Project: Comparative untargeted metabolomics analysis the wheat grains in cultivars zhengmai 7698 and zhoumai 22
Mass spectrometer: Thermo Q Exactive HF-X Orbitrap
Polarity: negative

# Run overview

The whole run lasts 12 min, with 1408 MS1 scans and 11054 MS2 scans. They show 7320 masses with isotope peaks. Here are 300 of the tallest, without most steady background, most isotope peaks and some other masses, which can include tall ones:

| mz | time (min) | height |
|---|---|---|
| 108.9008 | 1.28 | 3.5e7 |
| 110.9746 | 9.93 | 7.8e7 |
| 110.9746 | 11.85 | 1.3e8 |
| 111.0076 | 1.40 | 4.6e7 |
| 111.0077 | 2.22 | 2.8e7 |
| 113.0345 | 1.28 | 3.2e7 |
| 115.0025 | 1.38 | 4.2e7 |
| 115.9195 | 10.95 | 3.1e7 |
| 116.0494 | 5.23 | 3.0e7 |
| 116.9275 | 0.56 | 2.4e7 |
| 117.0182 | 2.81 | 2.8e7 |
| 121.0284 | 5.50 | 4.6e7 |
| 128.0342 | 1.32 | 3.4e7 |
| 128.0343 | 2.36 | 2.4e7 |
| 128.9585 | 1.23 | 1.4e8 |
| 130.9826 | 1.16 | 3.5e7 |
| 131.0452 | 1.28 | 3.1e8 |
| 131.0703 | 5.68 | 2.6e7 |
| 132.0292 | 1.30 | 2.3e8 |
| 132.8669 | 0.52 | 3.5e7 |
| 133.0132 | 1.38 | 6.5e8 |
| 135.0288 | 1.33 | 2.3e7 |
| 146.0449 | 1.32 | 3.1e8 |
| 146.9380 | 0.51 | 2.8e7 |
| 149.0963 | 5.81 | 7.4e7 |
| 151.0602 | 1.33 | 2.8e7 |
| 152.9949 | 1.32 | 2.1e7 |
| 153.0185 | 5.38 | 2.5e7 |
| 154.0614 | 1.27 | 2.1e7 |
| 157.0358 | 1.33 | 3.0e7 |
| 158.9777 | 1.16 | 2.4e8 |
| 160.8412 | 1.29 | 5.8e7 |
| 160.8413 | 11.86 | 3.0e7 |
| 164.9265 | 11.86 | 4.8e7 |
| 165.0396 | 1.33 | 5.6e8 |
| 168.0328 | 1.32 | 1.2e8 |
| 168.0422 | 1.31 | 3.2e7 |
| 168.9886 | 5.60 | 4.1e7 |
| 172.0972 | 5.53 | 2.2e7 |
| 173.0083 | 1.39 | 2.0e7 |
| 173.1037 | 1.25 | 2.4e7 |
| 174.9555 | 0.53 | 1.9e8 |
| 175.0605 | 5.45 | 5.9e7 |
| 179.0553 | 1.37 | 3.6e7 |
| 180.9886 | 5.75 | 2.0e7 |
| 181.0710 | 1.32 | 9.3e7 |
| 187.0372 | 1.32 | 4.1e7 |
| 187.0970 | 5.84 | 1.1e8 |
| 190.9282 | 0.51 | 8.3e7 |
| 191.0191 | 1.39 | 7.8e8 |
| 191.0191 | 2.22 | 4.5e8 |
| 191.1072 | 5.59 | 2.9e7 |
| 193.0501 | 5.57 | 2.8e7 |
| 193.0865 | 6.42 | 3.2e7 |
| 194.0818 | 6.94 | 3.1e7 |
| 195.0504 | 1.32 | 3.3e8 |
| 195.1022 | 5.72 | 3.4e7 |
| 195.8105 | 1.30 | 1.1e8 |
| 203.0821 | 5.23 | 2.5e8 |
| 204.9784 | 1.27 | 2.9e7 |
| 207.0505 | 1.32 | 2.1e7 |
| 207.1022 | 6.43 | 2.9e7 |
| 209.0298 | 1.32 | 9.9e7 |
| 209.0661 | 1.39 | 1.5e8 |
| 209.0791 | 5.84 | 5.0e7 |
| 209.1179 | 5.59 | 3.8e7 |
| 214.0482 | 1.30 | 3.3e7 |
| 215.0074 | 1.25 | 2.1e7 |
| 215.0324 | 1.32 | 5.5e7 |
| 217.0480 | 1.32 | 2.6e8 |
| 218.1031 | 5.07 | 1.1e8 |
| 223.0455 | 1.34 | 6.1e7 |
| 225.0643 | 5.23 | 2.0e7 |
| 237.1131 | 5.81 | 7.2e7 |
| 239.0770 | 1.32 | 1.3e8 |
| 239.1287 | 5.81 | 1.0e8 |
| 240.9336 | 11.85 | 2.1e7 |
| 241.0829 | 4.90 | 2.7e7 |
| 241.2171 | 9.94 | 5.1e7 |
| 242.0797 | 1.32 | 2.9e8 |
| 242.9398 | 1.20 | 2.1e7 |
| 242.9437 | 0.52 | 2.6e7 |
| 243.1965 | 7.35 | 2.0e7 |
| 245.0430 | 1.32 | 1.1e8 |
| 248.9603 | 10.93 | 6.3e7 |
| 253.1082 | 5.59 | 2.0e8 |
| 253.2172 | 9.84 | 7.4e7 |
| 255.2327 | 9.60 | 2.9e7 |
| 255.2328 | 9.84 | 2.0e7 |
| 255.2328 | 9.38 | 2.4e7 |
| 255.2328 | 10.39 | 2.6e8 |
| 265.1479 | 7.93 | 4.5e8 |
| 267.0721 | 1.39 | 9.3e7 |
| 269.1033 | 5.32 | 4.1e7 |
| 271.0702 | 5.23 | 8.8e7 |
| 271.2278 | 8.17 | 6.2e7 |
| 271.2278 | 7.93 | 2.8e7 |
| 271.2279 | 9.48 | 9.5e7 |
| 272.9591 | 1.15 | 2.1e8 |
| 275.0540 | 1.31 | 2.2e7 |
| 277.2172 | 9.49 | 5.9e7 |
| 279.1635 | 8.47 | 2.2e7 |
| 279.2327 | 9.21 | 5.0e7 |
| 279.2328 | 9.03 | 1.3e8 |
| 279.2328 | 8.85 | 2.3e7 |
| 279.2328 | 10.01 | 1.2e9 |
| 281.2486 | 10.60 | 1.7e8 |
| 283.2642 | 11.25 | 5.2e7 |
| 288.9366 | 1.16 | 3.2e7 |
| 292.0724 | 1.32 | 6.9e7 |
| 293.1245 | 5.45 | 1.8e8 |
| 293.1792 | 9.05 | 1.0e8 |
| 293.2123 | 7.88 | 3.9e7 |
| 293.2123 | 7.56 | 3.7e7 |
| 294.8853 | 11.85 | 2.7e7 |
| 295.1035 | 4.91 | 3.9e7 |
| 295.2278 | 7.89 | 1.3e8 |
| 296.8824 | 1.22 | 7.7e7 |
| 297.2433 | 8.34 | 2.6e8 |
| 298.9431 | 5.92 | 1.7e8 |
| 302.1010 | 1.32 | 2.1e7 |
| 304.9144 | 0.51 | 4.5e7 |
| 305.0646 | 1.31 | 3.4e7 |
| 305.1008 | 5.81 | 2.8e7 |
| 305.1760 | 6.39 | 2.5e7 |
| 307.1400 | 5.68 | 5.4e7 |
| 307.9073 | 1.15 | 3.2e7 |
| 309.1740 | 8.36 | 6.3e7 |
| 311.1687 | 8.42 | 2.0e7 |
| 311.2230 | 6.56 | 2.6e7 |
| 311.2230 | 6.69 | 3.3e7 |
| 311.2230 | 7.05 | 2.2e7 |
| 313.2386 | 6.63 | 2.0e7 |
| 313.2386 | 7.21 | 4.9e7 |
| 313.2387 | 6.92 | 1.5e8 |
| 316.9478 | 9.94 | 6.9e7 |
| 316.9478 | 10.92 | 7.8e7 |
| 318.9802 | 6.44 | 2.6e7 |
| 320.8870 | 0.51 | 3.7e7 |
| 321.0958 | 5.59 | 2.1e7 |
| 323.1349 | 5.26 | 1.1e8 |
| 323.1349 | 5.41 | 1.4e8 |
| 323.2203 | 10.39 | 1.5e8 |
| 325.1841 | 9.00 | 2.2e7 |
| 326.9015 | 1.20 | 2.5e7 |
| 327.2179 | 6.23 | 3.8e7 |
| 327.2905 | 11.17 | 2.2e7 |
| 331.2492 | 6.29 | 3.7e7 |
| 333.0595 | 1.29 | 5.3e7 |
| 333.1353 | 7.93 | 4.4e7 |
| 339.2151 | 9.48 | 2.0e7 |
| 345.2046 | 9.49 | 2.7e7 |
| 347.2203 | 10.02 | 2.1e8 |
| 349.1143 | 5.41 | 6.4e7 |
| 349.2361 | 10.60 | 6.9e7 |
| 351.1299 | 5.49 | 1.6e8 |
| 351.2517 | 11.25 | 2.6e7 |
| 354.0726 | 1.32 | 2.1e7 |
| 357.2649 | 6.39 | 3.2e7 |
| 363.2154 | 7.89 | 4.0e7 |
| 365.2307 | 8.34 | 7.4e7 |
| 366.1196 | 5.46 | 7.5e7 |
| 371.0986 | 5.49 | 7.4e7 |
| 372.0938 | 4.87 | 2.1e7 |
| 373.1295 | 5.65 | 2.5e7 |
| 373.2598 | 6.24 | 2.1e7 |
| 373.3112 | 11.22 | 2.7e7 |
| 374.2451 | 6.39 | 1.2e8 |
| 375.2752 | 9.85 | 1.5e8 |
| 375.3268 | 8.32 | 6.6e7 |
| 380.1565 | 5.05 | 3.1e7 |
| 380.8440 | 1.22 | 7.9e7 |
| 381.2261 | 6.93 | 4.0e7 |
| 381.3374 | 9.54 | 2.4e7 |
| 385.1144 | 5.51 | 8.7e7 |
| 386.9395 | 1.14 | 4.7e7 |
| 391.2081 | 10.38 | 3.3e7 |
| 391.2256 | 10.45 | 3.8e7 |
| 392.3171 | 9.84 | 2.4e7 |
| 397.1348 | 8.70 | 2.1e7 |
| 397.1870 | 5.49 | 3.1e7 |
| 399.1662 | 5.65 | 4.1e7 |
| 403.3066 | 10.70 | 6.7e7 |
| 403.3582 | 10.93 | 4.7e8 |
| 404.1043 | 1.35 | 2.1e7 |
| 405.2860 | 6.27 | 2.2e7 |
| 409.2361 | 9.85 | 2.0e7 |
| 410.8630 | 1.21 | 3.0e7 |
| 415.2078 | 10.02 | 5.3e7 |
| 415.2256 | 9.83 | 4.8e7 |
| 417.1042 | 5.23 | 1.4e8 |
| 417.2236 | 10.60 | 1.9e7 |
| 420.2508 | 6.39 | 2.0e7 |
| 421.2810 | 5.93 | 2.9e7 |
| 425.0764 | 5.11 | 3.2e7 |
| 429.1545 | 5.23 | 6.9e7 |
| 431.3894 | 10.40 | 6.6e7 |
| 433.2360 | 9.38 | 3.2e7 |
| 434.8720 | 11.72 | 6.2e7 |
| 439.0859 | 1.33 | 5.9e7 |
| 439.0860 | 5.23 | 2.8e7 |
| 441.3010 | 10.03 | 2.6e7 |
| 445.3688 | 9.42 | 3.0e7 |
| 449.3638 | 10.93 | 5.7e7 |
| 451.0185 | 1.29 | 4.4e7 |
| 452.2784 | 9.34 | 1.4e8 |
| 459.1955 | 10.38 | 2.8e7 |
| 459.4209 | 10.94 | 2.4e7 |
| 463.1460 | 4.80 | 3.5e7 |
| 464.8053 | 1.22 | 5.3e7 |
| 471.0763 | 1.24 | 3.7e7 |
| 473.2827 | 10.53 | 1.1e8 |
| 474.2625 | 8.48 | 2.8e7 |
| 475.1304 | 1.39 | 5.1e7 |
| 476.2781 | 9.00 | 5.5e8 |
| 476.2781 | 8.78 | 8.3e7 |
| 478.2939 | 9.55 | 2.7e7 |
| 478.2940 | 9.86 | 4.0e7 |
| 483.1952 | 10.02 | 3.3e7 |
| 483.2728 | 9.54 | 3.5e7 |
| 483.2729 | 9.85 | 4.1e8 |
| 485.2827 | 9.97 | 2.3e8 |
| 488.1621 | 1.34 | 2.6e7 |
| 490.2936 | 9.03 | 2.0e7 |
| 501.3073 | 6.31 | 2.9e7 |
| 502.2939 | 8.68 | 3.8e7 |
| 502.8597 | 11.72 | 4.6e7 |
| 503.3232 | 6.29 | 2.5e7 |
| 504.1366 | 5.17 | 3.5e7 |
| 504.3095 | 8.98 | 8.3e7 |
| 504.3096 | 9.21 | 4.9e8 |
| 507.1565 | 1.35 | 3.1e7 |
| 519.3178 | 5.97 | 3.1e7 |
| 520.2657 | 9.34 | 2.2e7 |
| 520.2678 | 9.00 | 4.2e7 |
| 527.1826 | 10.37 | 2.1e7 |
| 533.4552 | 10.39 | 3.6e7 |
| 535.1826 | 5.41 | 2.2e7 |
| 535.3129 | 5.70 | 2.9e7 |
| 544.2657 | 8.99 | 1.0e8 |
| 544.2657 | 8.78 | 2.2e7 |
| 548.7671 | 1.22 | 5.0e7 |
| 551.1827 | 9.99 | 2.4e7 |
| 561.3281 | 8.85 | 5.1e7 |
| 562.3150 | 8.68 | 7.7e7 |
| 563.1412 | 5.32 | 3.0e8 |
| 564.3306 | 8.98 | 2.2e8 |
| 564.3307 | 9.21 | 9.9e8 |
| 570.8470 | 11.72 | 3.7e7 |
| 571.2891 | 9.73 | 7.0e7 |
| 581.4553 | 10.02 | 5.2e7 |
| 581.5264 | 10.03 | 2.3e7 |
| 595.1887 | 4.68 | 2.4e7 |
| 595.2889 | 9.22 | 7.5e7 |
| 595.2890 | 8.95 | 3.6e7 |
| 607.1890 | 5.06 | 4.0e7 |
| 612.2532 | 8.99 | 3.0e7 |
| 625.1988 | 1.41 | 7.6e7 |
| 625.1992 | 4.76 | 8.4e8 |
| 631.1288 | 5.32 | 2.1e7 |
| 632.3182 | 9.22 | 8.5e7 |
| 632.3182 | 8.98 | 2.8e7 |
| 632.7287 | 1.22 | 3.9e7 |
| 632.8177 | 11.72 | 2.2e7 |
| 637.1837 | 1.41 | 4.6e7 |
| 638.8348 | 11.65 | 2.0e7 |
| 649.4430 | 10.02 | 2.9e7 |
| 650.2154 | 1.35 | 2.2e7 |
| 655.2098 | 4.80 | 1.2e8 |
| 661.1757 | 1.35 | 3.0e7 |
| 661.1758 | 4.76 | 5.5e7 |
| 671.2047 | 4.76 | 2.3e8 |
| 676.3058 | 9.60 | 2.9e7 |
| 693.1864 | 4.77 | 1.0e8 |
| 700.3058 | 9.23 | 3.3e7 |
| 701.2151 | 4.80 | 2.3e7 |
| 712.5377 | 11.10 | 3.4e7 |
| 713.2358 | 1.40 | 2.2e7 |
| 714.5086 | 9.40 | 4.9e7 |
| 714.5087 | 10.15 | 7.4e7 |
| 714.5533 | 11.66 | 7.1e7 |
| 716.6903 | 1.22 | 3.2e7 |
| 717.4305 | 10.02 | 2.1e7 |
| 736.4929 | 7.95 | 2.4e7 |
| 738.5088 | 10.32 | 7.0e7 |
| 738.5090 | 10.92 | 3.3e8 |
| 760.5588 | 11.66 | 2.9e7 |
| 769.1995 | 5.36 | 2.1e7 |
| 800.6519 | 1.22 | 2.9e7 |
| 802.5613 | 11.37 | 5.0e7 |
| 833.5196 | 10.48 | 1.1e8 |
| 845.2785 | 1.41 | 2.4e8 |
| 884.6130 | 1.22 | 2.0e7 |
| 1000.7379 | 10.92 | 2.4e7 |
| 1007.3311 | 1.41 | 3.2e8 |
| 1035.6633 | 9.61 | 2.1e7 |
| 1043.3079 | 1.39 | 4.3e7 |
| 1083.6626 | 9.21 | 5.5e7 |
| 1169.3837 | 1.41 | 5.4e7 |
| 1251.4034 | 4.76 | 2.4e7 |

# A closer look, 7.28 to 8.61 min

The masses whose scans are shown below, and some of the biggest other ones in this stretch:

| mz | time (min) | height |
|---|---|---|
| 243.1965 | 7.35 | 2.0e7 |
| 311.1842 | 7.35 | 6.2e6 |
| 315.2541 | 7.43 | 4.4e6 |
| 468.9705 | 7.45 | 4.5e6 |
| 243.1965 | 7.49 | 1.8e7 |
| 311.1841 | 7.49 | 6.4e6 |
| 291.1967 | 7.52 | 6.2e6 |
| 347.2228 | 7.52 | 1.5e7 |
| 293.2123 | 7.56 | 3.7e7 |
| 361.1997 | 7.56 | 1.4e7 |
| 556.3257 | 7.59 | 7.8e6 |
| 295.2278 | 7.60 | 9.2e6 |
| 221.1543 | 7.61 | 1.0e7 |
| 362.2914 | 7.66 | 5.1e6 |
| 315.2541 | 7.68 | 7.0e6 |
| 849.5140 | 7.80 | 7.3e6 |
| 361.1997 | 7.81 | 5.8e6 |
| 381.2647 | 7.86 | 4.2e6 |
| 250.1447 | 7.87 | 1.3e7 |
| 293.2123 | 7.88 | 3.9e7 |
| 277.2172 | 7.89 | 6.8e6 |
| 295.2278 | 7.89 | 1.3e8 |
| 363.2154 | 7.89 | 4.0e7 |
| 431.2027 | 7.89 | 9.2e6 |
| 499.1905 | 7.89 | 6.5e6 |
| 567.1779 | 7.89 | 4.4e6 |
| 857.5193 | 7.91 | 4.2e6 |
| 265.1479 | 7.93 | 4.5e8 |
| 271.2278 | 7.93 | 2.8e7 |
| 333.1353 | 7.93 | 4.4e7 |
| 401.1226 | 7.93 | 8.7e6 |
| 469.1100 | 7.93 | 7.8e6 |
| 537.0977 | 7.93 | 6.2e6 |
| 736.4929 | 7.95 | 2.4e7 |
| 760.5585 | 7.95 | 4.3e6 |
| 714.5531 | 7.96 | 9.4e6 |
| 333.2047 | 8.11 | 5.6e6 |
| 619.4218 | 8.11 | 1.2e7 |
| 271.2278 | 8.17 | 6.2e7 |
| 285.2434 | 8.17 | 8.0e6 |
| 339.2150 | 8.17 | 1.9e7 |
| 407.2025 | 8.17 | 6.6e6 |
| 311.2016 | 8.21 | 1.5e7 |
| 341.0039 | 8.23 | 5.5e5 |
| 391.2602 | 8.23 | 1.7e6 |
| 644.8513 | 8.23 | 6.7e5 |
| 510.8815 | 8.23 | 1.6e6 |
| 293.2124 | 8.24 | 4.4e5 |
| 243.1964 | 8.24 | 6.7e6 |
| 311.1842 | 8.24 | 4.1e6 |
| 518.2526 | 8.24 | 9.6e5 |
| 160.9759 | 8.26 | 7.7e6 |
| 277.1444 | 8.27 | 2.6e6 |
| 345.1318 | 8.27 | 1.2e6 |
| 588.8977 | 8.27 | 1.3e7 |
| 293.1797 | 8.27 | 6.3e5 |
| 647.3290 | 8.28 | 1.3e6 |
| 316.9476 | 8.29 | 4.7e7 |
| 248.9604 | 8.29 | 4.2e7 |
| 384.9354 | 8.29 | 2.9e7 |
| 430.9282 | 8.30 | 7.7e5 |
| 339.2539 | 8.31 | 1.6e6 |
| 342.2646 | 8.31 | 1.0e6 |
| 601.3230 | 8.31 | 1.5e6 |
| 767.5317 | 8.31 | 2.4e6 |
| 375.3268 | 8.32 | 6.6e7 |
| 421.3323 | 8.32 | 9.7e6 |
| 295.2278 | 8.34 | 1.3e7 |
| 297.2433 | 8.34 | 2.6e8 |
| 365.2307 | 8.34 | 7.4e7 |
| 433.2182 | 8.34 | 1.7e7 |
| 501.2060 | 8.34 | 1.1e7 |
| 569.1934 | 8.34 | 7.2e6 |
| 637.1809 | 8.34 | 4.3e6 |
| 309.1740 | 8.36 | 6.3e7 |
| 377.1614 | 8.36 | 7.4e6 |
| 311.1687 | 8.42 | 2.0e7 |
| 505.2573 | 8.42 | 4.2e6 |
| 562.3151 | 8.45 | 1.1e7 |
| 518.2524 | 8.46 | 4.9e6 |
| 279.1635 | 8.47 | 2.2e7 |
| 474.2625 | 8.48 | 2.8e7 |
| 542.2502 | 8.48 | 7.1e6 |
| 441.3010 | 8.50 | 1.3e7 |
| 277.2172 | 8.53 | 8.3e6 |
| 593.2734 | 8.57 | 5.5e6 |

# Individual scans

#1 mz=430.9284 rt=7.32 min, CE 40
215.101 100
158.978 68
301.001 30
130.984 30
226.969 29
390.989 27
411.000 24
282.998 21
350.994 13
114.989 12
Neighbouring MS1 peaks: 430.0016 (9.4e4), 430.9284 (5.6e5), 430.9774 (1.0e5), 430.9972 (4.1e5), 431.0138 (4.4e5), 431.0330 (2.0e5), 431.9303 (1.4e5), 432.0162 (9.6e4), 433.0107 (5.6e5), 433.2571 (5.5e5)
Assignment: Reads as inorganic or metal-containing ion. A better scan would help confirm this. The spectrum may be mixed.

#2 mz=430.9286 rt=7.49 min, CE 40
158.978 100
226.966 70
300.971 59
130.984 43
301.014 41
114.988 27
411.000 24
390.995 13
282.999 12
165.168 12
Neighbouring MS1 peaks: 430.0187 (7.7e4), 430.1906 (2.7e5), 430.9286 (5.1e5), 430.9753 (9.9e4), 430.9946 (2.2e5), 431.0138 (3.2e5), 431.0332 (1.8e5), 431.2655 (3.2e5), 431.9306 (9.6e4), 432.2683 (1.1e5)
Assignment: Reads as inorganic or metal-containing ion. The spectrum may be mixed.

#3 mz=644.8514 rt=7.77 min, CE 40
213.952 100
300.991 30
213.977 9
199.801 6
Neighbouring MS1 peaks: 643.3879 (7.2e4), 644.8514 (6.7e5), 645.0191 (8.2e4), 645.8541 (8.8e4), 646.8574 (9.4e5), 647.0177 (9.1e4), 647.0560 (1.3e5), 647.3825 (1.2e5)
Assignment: Reads as inorganic or metal-containing ion.

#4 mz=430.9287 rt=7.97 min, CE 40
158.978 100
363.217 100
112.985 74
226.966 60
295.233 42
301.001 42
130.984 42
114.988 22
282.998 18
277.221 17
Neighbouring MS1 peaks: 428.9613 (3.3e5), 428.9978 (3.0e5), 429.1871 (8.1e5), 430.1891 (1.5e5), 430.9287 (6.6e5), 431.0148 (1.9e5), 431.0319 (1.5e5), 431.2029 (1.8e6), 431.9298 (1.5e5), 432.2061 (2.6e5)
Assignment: Reads as inorganic or metal-containing ion. A better scan would help confirm this. The spectrum may be mixed.

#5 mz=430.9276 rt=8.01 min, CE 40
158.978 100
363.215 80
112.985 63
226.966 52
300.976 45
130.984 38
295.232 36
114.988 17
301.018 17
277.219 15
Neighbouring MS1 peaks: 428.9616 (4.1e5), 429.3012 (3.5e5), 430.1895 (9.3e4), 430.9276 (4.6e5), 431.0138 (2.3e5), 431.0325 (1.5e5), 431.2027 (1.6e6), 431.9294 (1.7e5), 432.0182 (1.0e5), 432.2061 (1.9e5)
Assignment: Reads as inorganic or metal-containing ion. A better scan would help confirm this. The spectrum may be mixed.

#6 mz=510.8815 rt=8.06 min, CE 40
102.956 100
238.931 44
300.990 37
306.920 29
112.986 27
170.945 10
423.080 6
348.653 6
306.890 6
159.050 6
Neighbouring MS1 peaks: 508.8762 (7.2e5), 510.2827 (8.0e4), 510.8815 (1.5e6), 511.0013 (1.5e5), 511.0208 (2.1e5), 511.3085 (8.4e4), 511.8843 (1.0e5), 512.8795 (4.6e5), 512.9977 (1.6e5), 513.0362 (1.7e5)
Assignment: Reads as inorganic or metal-containing ion.

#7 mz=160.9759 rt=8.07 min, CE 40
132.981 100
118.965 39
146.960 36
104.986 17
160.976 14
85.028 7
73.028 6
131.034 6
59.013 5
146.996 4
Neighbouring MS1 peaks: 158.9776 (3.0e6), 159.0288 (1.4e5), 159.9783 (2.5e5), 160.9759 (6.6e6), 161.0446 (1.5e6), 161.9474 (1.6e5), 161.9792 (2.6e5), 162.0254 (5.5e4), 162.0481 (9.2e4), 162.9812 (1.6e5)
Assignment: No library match. No confident formula. Neutral losses: CO to 132.981, C2H2O to 118.965.

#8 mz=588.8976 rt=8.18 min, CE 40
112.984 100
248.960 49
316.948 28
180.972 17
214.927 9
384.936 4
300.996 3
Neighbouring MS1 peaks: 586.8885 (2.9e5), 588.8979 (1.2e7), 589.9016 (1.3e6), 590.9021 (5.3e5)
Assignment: Reads as inorganic or metal-containing ion.

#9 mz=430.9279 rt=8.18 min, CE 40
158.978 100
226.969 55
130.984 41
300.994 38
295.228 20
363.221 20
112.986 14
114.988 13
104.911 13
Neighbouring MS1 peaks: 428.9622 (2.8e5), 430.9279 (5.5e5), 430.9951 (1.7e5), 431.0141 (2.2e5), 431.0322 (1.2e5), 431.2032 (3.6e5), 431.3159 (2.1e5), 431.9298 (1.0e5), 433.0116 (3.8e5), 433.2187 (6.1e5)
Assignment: Reads as inorganic or metal-containing ion. The spectrum may be mixed.

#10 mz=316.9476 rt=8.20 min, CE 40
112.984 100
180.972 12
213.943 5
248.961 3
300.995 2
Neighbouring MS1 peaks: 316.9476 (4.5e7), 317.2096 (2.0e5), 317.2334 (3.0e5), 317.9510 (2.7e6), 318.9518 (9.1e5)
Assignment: Reads as salt cluster ion (C5HO6F6Na2-).

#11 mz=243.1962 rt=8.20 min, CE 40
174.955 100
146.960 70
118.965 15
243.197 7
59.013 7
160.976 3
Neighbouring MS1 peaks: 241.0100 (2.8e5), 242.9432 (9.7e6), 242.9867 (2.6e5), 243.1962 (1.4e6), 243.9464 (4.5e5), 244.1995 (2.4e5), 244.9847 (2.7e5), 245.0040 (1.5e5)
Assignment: Reads as inorganic or metal-containing ion. The spectrum may be mixed.

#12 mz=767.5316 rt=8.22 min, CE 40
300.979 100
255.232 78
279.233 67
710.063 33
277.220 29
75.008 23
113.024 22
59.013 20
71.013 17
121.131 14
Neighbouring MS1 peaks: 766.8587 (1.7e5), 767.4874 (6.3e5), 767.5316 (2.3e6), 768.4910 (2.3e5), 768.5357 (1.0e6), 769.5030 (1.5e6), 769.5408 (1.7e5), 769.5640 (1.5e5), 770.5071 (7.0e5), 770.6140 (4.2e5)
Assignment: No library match. No confident formula.

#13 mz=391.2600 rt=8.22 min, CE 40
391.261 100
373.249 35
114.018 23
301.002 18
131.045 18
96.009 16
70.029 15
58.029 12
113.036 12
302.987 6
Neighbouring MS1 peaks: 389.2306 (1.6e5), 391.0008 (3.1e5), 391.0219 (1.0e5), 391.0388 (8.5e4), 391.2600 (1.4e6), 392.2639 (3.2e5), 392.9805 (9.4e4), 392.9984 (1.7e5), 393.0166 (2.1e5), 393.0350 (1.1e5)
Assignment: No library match. No confident formula.

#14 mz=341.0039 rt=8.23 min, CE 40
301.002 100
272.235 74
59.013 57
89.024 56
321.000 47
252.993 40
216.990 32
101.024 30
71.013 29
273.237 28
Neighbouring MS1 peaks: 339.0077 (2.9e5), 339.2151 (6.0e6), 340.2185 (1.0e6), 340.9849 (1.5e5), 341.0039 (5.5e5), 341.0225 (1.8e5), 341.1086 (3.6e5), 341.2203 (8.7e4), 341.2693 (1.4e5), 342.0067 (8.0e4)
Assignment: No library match. No confident formula. The spectrum may be mixed.

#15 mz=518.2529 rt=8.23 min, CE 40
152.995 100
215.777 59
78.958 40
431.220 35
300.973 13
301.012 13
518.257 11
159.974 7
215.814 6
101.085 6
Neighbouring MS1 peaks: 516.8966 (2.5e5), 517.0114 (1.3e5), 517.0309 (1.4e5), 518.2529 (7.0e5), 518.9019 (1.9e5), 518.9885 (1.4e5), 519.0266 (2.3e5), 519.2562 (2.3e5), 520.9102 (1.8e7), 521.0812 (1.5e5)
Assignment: Lipid LPS 18:3 (C24H42NO9P, [M-H]-); chains and positions are not fixed. A better scan would help confirm this.
Peaks: 78.958 O3P-; 152.995 C3H6O5P-

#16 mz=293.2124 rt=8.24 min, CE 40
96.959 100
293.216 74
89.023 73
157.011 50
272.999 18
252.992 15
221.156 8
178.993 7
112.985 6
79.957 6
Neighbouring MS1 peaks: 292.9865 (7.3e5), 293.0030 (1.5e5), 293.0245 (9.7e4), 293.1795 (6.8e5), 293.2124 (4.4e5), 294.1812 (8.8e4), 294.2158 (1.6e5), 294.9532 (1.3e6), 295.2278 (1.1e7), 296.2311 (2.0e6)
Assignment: Best ion formula, uncertain: C18H29O3-. The call may need more than this one scan. The spectrum may be mixed.

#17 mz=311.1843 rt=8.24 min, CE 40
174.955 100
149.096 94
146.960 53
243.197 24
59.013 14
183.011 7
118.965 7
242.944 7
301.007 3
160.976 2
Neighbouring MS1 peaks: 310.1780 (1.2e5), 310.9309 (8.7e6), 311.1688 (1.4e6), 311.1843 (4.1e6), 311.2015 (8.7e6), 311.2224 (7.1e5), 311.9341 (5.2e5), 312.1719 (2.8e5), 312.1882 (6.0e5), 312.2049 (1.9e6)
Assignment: Best ion formula, uncertain: C15H28NaO5-. This ion alone may not settle the call. The spectrum may be mixed.

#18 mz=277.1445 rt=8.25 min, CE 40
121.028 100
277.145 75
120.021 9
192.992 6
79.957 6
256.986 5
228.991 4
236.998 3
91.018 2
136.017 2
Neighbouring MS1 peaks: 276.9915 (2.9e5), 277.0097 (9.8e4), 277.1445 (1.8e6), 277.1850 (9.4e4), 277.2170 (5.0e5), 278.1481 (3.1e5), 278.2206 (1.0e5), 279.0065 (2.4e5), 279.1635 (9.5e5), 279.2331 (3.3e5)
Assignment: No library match. Formula candidates: C16H21O4-, score 0.93. Top candidate: [M-H]- of C16H22O4.

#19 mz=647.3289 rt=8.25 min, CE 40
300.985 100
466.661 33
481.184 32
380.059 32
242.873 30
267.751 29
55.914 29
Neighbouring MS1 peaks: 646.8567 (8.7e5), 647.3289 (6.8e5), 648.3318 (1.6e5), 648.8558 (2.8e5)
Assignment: Best ion formula, uncertain: C31H51O14-. This ion alone may not settle the call. Some main peaks are unassigned, so the spectrum may be mixed. The spectrum may be mixed.

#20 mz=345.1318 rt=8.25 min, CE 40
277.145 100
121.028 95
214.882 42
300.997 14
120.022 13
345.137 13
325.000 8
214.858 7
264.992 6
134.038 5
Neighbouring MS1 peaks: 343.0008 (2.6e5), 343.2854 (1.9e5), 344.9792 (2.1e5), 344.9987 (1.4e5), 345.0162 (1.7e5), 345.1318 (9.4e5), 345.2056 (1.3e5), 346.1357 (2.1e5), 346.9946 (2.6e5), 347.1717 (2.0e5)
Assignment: Best ion formula, uncertain: C17H22NaO6-. This ion alone may not settle the call.

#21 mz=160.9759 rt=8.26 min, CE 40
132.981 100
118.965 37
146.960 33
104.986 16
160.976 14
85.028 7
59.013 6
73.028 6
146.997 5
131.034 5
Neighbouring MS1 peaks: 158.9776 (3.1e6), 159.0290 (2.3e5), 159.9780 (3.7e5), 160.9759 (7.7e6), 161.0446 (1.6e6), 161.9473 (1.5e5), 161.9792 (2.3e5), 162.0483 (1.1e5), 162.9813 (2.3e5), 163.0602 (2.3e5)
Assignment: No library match. No confident formula. Neutral losses: CO to 132.981, C2H2O to 118.965.

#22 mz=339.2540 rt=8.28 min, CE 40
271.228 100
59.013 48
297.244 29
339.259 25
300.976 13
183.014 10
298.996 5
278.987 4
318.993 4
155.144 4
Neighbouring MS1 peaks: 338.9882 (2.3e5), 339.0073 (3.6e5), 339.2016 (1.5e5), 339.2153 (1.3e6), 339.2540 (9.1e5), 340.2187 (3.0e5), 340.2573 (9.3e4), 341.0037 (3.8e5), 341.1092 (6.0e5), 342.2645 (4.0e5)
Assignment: Best ion formula, uncertain: C20H35O4-. The spectrum may be mixed.

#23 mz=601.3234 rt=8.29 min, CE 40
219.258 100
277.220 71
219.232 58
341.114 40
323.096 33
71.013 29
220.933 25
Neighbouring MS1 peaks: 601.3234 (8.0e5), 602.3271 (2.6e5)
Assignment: Best ion formula, uncertain: C30H49O12-. Some main peaks are unassigned, so the spectrum may be mixed.

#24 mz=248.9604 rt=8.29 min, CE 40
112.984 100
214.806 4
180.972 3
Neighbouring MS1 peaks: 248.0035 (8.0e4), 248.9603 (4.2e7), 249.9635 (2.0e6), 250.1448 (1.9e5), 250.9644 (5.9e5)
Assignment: Reads as salt cluster ion (C4O4F6Na-).

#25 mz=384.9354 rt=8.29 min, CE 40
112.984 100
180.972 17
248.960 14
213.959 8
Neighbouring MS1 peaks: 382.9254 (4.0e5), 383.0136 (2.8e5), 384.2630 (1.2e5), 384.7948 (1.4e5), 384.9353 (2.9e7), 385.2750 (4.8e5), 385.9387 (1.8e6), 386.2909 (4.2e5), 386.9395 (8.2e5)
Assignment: Reads as salt cluster ion (C6O6F9Na2-).

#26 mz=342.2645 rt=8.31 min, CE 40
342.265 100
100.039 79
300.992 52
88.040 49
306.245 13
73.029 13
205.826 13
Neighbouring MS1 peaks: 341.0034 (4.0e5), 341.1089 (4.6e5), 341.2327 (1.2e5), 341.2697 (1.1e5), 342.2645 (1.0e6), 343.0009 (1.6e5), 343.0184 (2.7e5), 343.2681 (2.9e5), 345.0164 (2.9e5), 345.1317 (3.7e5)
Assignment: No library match. No confident formula.

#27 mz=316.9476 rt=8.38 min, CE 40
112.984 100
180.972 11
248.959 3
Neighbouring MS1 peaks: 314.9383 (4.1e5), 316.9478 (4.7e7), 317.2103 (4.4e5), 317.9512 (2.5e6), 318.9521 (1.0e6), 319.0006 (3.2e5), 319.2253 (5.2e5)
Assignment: Reads as salt cluster ion (C5HO6F6Na2-).

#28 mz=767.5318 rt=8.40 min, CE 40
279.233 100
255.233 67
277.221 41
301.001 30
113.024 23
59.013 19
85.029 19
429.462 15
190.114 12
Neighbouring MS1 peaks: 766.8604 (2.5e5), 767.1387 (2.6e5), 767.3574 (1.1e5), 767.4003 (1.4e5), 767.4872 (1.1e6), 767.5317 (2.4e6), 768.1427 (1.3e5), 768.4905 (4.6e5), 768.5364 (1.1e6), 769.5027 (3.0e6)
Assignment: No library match. No confident formula.

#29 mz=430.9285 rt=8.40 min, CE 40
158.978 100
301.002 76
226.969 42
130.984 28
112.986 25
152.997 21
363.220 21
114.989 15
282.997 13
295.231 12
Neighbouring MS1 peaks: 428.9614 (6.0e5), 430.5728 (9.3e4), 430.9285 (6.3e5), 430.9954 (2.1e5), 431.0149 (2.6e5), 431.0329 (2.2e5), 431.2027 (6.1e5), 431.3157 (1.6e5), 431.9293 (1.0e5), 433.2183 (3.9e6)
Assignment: Reads as inorganic or metal-containing ion. A better scan would help confirm this. The spectrum may be mixed.

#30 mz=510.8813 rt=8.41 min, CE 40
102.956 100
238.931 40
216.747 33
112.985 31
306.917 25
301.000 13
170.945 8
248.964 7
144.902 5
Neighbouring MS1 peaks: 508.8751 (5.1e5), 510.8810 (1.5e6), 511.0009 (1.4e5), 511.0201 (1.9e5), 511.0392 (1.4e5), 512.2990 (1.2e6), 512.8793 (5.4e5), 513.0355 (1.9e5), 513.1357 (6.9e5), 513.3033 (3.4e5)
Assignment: Reads as inorganic or metal-containing ion.

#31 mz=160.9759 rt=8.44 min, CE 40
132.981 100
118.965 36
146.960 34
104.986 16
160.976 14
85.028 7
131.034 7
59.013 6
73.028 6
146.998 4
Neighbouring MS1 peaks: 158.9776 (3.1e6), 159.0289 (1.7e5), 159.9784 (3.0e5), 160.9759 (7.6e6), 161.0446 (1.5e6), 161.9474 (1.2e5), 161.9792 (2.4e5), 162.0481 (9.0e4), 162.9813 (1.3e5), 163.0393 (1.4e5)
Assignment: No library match. No confident formula. Neutral losses: CO to 132.981, C2H2O to 118.965.

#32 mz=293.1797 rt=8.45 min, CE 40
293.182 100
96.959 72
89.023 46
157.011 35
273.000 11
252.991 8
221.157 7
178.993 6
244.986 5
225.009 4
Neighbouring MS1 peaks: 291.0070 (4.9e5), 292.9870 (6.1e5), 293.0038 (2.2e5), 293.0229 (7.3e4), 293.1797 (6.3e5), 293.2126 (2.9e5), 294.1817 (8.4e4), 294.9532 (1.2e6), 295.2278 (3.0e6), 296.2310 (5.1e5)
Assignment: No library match. Formula candidates: C14H29O4S-, score 0.54. Top candidate: [M-H]- of C14H30O4S. If C14H29O4S-: assigned ions: 221.157 C11H25O2S-, 96.959 HO4S-, 89.023 C3H5O3-. The spectrum may be mixed.

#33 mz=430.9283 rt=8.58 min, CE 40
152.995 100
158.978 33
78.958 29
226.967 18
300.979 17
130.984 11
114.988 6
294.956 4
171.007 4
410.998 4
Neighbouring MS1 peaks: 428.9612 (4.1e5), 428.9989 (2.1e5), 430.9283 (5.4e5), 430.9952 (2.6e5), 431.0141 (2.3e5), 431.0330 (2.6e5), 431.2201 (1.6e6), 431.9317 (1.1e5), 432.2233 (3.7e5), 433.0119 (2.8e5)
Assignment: Reads as inorganic or metal-containing ion. The spectrum may be mixed.

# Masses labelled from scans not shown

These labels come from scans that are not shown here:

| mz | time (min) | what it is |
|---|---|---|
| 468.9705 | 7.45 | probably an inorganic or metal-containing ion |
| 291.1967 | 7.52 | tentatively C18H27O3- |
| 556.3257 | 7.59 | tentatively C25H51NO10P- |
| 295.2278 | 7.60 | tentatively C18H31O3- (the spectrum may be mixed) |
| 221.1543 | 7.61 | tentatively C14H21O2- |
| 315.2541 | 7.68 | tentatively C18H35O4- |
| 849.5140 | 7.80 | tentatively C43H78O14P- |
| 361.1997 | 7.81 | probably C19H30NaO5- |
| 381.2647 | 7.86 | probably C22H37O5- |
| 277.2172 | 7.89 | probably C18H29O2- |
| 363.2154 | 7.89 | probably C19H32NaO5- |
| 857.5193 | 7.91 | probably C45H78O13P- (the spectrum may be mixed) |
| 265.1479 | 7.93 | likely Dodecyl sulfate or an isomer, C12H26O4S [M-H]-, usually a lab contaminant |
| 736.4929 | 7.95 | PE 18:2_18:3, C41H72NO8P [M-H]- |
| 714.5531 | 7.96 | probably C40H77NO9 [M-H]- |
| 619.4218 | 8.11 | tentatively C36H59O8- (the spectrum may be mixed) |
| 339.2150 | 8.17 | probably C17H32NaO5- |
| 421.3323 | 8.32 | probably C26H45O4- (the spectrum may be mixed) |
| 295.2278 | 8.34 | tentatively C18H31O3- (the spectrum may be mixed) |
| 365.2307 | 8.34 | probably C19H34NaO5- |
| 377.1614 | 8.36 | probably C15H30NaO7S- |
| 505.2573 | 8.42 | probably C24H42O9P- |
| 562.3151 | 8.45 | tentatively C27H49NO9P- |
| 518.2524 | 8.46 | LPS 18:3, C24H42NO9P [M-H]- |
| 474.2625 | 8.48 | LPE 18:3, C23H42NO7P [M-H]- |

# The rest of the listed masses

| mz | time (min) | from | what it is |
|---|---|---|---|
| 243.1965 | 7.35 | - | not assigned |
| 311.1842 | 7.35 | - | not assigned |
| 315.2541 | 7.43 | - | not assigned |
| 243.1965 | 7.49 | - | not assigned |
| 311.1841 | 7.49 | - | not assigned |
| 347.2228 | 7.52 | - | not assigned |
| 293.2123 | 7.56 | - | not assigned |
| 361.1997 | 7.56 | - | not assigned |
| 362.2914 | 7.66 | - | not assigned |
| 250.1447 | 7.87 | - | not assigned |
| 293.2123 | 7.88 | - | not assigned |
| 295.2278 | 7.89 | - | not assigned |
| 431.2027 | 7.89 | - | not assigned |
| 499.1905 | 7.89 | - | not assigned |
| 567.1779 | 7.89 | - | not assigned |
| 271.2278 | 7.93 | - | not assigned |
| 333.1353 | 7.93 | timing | probably [M-H+HCOONa]- of the molecule that gives 265.1479 (likely Dodecyl sulfate or an isomer), usually a lab contaminant |
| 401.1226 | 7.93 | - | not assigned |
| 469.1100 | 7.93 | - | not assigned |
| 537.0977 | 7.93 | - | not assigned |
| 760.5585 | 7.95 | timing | probably [M+HCOO]- of the molecule that gives 714.5531 (C40H77NO9) |
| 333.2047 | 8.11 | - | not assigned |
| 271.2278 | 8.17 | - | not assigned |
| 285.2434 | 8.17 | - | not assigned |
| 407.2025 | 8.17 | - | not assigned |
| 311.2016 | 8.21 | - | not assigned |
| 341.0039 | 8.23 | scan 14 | not assigned |
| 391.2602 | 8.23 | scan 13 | not assigned |
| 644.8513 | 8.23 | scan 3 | probably an inorganic or metal-containing ion |
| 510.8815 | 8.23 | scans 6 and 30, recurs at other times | probably an inorganic or metal-containing ion (perhaps background, or a peak's tail) |
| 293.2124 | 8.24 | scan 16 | tentatively C18H29O3- (the spectrum may be mixed) |
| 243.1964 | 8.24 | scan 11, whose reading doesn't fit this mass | not assigned |
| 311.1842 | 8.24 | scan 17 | tentatively C15H28NaO5- (the spectrum may be mixed) |
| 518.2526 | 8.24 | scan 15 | likely LPS 18:3, C24H42NO9P [M-H]- |
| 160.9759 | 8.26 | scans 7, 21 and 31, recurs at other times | not assigned (perhaps background, or a peak's tail) |
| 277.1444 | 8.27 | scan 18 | not assigned |
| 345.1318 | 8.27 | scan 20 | tentatively C17H22NaO6- |
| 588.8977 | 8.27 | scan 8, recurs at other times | probably an inorganic or metal-containing ion (perhaps background, or a peak's tail) |
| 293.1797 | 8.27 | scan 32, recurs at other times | not assigned (perhaps background, or a peak's tail) |
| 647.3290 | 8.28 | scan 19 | tentatively C31H51O14- (the spectrum may be mixed) |
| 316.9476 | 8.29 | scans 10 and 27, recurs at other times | probably a salt cluster ion (perhaps background, or a peak's tail) |
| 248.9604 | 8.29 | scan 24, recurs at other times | probably a salt cluster ion (perhaps background, or a peak's tail) |
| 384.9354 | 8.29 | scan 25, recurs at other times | probably a salt cluster ion (perhaps background, or a peak's tail) |
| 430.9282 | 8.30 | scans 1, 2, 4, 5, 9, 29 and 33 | probably an inorganic or metal-containing ion |
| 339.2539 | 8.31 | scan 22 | tentatively C20H35O4- (the spectrum may be mixed) |
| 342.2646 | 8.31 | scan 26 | not assigned |
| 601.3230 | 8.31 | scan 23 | tentatively C30H49O12- (the spectrum may be mixed) |
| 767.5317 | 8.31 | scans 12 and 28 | not assigned |
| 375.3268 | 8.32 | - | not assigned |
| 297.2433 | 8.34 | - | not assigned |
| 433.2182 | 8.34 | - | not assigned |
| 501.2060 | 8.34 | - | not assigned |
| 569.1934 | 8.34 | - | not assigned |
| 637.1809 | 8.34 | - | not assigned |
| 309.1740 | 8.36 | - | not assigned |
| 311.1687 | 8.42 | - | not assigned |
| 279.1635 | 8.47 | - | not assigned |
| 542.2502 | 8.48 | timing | probably [M-H+HCOONa]- of the molecule that gives 474.2625 (LPE 18:3) |
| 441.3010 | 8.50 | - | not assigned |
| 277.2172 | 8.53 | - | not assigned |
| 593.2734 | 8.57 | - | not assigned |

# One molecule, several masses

- At 7.93 min, 2 masses probably come from one molecule, likely Dodecyl sulfate or an isomer (C12H26O4S), usually a lab contaminant: 265.1479 [M-H]- and 333.1353 [M-H+HCOONa]-.
- At 7.96 min, 2 masses probably come from one molecule, C40H77NO9: 714.5531 [M-H]- and 760.5585 [M+HCOO]-.
- At 8.48 min, 2 masses probably come from one molecule, LPE 18:3 (C23H42NO7P): 474.2625 [M-H]- and 542.2502 [M-H+HCOONa]-.